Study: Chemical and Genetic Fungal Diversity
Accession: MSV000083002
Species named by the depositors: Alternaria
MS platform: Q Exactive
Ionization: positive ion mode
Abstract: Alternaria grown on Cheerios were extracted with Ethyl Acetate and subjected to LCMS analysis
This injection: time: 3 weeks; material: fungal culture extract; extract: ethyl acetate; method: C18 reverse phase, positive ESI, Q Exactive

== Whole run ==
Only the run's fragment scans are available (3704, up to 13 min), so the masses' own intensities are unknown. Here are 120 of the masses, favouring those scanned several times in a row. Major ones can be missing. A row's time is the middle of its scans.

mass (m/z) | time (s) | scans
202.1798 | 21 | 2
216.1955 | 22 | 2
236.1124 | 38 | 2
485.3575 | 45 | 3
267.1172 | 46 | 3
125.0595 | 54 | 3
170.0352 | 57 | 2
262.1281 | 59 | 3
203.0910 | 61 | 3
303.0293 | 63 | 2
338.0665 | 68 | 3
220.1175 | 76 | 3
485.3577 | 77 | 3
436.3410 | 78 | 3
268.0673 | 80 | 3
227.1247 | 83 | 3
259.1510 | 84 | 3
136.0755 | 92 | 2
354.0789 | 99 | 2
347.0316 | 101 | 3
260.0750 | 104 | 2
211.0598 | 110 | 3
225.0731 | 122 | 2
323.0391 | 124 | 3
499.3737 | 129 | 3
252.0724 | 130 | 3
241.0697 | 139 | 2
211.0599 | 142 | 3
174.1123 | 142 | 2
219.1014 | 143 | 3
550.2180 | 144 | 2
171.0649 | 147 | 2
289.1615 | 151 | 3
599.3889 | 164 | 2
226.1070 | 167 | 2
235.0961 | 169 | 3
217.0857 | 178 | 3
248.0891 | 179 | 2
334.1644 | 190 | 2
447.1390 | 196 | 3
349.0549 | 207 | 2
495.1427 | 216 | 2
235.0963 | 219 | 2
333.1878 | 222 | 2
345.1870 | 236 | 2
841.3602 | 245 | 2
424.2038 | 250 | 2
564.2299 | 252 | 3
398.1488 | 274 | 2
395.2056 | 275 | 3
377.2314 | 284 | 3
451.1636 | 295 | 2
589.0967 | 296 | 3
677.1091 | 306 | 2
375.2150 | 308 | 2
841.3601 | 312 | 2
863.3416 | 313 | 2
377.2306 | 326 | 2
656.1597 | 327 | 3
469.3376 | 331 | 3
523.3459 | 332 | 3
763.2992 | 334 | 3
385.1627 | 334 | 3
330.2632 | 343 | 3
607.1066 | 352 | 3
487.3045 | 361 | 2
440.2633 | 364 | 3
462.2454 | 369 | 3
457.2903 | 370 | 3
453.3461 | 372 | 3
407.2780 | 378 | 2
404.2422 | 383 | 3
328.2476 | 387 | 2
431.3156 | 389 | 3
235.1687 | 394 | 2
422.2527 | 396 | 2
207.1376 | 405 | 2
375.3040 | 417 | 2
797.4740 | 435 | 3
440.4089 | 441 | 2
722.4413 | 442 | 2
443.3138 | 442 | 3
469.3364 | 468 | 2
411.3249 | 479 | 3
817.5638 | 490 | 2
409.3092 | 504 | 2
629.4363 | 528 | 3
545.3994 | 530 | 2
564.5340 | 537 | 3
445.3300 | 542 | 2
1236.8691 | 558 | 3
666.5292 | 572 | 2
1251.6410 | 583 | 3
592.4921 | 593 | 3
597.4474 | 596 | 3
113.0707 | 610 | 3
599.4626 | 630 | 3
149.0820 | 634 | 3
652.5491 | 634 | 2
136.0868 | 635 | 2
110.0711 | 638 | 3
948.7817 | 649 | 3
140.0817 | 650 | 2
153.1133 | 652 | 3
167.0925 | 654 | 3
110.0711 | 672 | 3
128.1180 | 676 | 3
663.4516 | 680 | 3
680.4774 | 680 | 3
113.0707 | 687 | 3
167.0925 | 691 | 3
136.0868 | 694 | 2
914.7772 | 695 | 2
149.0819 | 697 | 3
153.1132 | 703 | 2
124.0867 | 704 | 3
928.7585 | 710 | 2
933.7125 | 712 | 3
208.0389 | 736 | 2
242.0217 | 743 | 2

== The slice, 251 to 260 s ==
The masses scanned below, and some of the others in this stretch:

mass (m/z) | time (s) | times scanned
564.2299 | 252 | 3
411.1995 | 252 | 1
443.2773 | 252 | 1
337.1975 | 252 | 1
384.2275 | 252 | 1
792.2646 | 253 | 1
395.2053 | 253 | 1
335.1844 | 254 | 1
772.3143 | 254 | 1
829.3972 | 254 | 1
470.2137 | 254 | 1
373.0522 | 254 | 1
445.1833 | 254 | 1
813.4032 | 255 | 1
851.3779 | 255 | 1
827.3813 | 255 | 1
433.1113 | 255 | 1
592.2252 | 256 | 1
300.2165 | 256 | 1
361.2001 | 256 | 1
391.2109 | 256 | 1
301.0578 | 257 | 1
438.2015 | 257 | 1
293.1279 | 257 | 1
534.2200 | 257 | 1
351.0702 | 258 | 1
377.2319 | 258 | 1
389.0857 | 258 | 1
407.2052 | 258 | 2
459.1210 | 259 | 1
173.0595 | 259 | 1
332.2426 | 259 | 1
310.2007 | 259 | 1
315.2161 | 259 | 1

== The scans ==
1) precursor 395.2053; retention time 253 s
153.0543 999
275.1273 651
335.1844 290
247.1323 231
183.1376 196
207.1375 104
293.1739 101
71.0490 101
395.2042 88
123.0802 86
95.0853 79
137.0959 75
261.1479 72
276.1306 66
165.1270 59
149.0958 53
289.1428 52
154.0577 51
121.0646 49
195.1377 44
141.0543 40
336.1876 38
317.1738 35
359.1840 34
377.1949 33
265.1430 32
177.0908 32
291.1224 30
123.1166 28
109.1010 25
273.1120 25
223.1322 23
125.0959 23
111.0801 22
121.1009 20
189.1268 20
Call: Ion C21H31O7+, likely [M+H]+ of C21H30O7; structure open.
Peak assignments:
395.2042: precursor
335.1844: C19H27O5+ loss of C2H4O2
293.1739: C17H25O4+
289.1428: C17H21O4+
275.1273: C16H19O4+
261.1479: C16H21O3+
247.1323: C15H19O3+
207.1375: C13H19O2+
195.1377: C12H19O2+
183.1376: C11H19O2+
165.1270: C11H17O+
153.0543: C8H9O3+
149.0958: C10H13O+
141.0543: C7H9O3+
137.0959: C9H13O+
123.0802: C8H11O+
121.0646: C8H9O+
95.0853: C7H11+
71.0490: C4H7O+
Candidates for C21H30O7 [M+H]+, with the chance of each:
Emerone C, Cc1oc(=O)c2c(c1C)OC1(C)C(C2)C(C)C(C)(O)OC1C(O)C(=O)C(C)C, p=0.38
not listed, p=0.62

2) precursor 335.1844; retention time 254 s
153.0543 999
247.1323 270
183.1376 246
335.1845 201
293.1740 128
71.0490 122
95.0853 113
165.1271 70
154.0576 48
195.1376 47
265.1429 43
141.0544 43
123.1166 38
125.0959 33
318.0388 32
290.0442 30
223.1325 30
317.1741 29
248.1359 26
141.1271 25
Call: The ion is C19H27O5+.
Peak assignments:
335.1845: precursor
293.1740: C17H25O4+ loss of C2H2O
265.1429: C15H21O4+ loss of C4H6O
247.1323: C15H19O3+ loss of C4H8O2
195.1376: C12H19O2+
183.1376: C11H19O2+
165.1271: C11H17O+
153.0543: C8H9O3+
141.0544: C7H9O3+
95.0853: C7H11+
71.0490: C4H7O+

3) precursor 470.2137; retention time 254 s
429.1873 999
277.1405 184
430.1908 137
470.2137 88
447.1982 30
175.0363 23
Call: Ion C24H33NNaO7+, likely [M+Na]+ of C24H33NO7; structure open. A better scan would help confirm this.
Peak assignments:
470.2137: precursor
429.1873: C22H30NaO7+ loss of C2H3N
277.1405: C14H22NaO4+

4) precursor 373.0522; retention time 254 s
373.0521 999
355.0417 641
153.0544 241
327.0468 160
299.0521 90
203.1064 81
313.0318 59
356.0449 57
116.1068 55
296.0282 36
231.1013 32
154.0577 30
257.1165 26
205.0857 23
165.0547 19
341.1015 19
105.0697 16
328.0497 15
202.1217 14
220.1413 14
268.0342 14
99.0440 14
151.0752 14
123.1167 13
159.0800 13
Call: Ion C16H14NaO9+, likely [M+Na]+ of C16H14O9; structure open.
Peak assignments:
373.0521: precursor
355.0417: C16H12NaO8+ loss of H2O
327.0468: C15H12NaO7+ loss of CH2O2
313.0318: C14H10NaO7+ loss of C2H4O2
299.0521: C14H12NaO6+ loss of C2H2O3
153.0544: C8H9O3+

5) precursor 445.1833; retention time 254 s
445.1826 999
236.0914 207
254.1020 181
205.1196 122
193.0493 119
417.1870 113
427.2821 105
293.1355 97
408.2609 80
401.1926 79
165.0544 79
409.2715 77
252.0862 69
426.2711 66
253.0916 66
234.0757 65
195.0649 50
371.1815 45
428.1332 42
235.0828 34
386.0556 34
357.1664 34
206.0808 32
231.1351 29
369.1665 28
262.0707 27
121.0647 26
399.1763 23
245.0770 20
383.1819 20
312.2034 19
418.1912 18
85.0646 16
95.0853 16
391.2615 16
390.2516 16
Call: Tentative composition C24H29O8+. A better scan would help confirm this.

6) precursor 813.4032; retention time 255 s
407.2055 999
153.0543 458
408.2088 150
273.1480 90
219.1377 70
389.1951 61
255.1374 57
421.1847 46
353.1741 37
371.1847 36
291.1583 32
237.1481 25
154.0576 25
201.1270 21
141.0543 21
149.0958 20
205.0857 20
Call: Tentative composition C44H61O14+.
Peak assignments:
421.1847: C22H29O8+
407.2055: C22H31O7+
389.1951: C22H29O6+
273.1480: C17H21O3+
255.1374: C17H19O2+
219.1377: C14H19O2+
153.0543: C8H9O3+

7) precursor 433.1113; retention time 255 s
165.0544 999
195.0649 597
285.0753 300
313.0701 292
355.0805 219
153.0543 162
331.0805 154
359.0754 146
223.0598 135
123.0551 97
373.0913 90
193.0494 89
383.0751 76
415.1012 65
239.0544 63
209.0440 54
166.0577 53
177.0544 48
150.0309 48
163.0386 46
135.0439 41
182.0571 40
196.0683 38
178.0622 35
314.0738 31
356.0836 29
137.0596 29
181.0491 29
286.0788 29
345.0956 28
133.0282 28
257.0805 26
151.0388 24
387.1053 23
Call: The ion is C21H21O10+.
Peak assignments:
415.1012: C21H19O9+ loss of H2O
383.0751: C20H15O8+
373.0913: C19H17O8+ loss of C2H4O2
359.0754: C18H15O8+ loss of C3H6O2
355.0805: C19H15O7+ loss of C2H6O3
331.0805: C17H15O7+
313.0701: C17H13O6+
285.0753: C16H13O5+
239.0544: C11H11O6+
223.0598: C11H11O5+
209.0440: C10H9O5+
195.0649: C10H11O4+
193.0494: C10H9O4+
177.0544: C10H9O3+
165.0544: C9H9O3+
163.0386: C9H7O3+
153.0543: C8H9O3+
135.0439: C8H7O2+

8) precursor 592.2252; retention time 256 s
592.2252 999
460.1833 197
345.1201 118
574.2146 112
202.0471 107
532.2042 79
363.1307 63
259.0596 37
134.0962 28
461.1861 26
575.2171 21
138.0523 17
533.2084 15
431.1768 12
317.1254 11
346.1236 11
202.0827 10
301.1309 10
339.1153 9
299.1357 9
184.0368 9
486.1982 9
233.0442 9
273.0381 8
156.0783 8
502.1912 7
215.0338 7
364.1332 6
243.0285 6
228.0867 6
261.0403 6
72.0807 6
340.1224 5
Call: Losses from the precursor: H2O to 574.2146, C2H4O2 to 532.2042, C5H8O4 to 460.1833. Low-mass fragments fit 134.0962 C9H12N+. Formula: undetermined. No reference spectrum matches.

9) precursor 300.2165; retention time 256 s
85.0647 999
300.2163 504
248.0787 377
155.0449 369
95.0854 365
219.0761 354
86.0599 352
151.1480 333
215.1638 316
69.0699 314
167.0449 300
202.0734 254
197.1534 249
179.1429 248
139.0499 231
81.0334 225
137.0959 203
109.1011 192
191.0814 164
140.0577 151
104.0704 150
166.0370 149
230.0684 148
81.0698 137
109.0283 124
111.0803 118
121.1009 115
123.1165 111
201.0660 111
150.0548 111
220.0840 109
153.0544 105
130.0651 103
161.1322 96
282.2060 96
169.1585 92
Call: Tentative composition C16H30NO4+.
Peak assignments:
300.2163: precursor
282.2060: C16H28NO3+ loss of H2O
215.1638: C12H23O3+ loss of C4H7NO
197.1534: C12H21O2+
179.1429: C12H19O+
169.1585: C11H21O+
161.1322: C12H17+
153.0544: C8H9O3+
151.1480: C11H19+
150.0548: C8H8NO2+
137.0959: C9H13O+
130.0651: C9H8N+
123.1165: C9H15+
121.1009: C9H13+
111.0803: C7H11O+
109.1011: C8H13+
109.0283: C6H5O2+
104.0704: C4H10NO2+
95.0854: C7H11+
86.0599: C4H8NO+
85.0647: C5H9O+
81.0698: C6H9+
81.0334: C5H5O+
69.0699: C5H9+

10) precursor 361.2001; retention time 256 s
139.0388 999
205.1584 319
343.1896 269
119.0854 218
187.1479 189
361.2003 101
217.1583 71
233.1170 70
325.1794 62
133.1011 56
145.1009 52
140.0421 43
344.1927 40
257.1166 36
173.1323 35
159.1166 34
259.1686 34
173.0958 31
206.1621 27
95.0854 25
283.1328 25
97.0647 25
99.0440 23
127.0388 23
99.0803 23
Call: The ion is C21H29O5+.
Peak assignments:
361.2003: precursor
343.1896: C21H27O4+ loss of H2O
325.1794: C21H25O3+ loss of 2 H2O
233.1170: C14H17O3+
217.1583: C15H21O+
205.1584: C14H21O+
187.1479: C14H19+
145.1009: C11H13+
139.0388: C7H7O3+
133.1011: C10H13+
119.0854: C9H11+

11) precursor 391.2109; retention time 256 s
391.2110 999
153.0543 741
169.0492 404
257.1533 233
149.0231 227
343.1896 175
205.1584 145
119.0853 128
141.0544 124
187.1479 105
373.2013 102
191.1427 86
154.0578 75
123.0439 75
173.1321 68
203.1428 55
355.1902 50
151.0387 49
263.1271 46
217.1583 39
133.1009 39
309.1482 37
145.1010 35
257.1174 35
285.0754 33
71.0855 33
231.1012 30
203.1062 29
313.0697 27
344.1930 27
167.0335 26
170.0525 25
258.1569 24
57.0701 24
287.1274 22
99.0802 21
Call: The ion is C22H31O6+.
Peak assignments:
391.2110: precursor
373.2013: C22H29O5+ loss of H2O
355.1902: C22H27O4+ loss of 2 H2O
343.1896: C21H27O4+ loss of CH4O2
309.1482: C20H21O3+
263.1271: C15H19O4+
257.1533: C17H21O2+
257.1174: C16H17O3+
231.1012: C14H15O3+
217.1583: C15H21O+
205.1584: C14H21O+
203.1428: C14H19O+
191.1427: C13H19O+
187.1479: C14H19+
173.1321: C13H17+
169.0492: C8H9O4+
153.0543: C8H9O3+
151.0387: C8H7O3+
149.0231: C8H5O3+
145.1010: C11H13+
141.0544: C7H9O3+
133.1009: C10H13+
123.0439: C7H7O2+
119.0853: C9H11+
71.0855: C5H11+

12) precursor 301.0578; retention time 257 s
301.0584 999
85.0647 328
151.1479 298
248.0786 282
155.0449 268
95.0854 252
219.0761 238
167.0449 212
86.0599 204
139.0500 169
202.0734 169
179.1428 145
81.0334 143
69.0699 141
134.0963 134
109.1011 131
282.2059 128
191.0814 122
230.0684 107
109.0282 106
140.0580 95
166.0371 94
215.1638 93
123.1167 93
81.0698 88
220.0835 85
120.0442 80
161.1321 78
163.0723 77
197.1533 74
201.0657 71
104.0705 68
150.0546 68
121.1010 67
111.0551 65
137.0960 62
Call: Low-mass fragments fit 155.0449 C6H7N2O3+, 139.0500 C6H7N2O2+, 137.0960 C9H13O+, 134.0963 C9H12N+, 121.1010 C9H13+, 111.0551 C5H7N2O+, 109.1011 C8H13+, 109.0282 C6H5O2+, 104.0705 C4H10NO2+, 95.0854 C7H11+, 86.0599 C4H8NO+, 85.0647 C5H9O+, 81.0698 C6H9+, 81.0334 C5H5O+, 69.0699 C5H9+. Formula: undetermined. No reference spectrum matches.

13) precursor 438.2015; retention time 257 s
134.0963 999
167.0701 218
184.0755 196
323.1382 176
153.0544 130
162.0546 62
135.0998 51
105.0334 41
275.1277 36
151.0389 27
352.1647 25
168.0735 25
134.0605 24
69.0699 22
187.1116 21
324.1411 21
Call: Ion C24H28N3O5+, likely [M+H]+ of C24H27N3O5; structure open.
Peak assignments:
323.1382: C19H19N2O3+
184.0755: C12H10NO+
167.0701: C9H11O3+
162.0546: C9H8NO2+
153.0544: C8H9O3+
134.0963: C9H12N+
105.0334: C7H5O+

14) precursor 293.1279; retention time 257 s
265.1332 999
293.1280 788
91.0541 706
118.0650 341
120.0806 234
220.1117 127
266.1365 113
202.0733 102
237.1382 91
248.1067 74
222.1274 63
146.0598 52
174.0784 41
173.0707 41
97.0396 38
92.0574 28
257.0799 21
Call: Ion C18H17N2O2+, likely [M+H]+ of C18H16N2O2; structure open.
Peak assignments:
293.1280: precursor
265.1332: C17H17N2O+ loss of CO
248.1067: C17H14NO+ loss of CH3NO
237.1382: C16H17N2+ loss of C2O2
222.1274: C16H16N+ loss of C2HNO2
220.1117: C16H14N+ loss of C2H3NO2
202.0733: C11H10N2O2+•
173.0707: C10H9N2O+
146.0598: C9H8NO+
120.0806: C8H10N+
118.0650: C8H8N+
91.0541: C7H7+
Candidates for C18H16N2O2 [M+H]+, with the chance of each:
3-benzyl-6-(phenylmethylidene)piperazine-2,5-dione, O=C1NC(Cc2ccccc2)C(=O)NC1=Cc1ccccc1, p=0.40
not listed, p=0.60

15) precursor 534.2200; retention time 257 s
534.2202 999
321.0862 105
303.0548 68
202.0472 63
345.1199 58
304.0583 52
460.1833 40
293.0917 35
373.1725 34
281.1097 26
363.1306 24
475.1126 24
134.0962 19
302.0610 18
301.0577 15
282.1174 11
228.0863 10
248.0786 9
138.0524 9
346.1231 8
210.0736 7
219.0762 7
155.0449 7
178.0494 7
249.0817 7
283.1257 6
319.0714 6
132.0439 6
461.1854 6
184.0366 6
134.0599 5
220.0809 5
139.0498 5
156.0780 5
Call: Low-mass fragments fit 155.0449 C6H7N2O3+, 134.0962 C9H12N+. Formula: undetermined. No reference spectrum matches.

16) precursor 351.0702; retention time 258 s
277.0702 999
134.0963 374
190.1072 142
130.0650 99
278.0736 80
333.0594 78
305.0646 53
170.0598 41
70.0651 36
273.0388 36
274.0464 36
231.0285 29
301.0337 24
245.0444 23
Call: Elutes with scan 4, and the two masses fit one molecule, C16H14O9, as [M+Na]+ there and [M+H]+ here. The ion is then C16H15O9+.
Peak assignments:
333.0594: C16H13O8+ loss of H2O
305.0646: C15H13O7+ loss of CH2O2
277.0702: C14H13O6+ loss of C2H2O3

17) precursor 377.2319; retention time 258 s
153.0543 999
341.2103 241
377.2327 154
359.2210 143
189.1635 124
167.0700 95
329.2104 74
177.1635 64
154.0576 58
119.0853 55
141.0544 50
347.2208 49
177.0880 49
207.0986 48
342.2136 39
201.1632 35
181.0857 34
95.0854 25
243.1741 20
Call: The ion is C22H33O5+.
Peak assignments:
377.2327: precursor
359.2210: C22H31O4+ loss of H2O
347.2208: C21H31O4+ loss of CH2O
341.2103: C22H29O3+ loss of 2 H2O
329.2104: C21H29O3+ loss of CH4O2
189.1635: C14H21+
177.1635: C13H21+
167.0700: C9H11O3+
153.0543: C8H9O3+
141.0544: C7H9O3+
119.0853: C9H11+

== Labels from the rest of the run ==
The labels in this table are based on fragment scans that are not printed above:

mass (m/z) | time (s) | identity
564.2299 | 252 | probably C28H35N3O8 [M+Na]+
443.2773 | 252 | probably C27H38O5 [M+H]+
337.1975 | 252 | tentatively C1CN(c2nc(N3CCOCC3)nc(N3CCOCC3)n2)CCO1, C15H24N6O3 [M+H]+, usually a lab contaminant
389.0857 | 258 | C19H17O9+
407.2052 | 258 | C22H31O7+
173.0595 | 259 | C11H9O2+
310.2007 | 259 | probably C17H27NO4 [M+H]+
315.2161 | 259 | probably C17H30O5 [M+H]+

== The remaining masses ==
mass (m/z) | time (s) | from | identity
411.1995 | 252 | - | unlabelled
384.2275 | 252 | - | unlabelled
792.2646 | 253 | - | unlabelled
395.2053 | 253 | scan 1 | probably C21H30O7 [M+H]+
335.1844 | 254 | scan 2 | C19H27O5+
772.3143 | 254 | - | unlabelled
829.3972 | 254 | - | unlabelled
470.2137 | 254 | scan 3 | probably C24H33NO7 [M+Na]+
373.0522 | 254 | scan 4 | probably C16H14O9 [M+Na]+
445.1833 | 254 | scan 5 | tentatively C24H29O8+
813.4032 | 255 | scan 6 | tentatively C44H61O14+
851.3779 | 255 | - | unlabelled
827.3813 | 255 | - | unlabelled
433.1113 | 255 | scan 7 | C21H21O10+
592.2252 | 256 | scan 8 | unlabelled
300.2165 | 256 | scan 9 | tentatively C16H30NO4+
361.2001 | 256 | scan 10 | C21H29O5+
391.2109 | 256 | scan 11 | C22H31O6+
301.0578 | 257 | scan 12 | unlabelled
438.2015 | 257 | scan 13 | probably C24H27N3O5 [M+H]+
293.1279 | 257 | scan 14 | probably C18H16N2O2 [M+H]+
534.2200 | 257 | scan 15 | unlabelled
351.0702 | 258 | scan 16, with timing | probably [M+H]+ of the molecule that gives 373.0522 (C16H14O9)
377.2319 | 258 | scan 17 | C22H33O5+
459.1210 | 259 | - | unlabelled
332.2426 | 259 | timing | probably [M+NH4]+ of the molecule that gives 315.2161 (C17H30O5)

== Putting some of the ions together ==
- At 254 s, 2 masses probably come from one molecule, C16H14O9: 373.0522 [M+Na]+ and 351.0702 [M+H]+.
- At 259 s, 2 masses probably come from one molecule, C17H30O5: 315.2161 [M+H]+ and 332.2426 [M+NH4]+.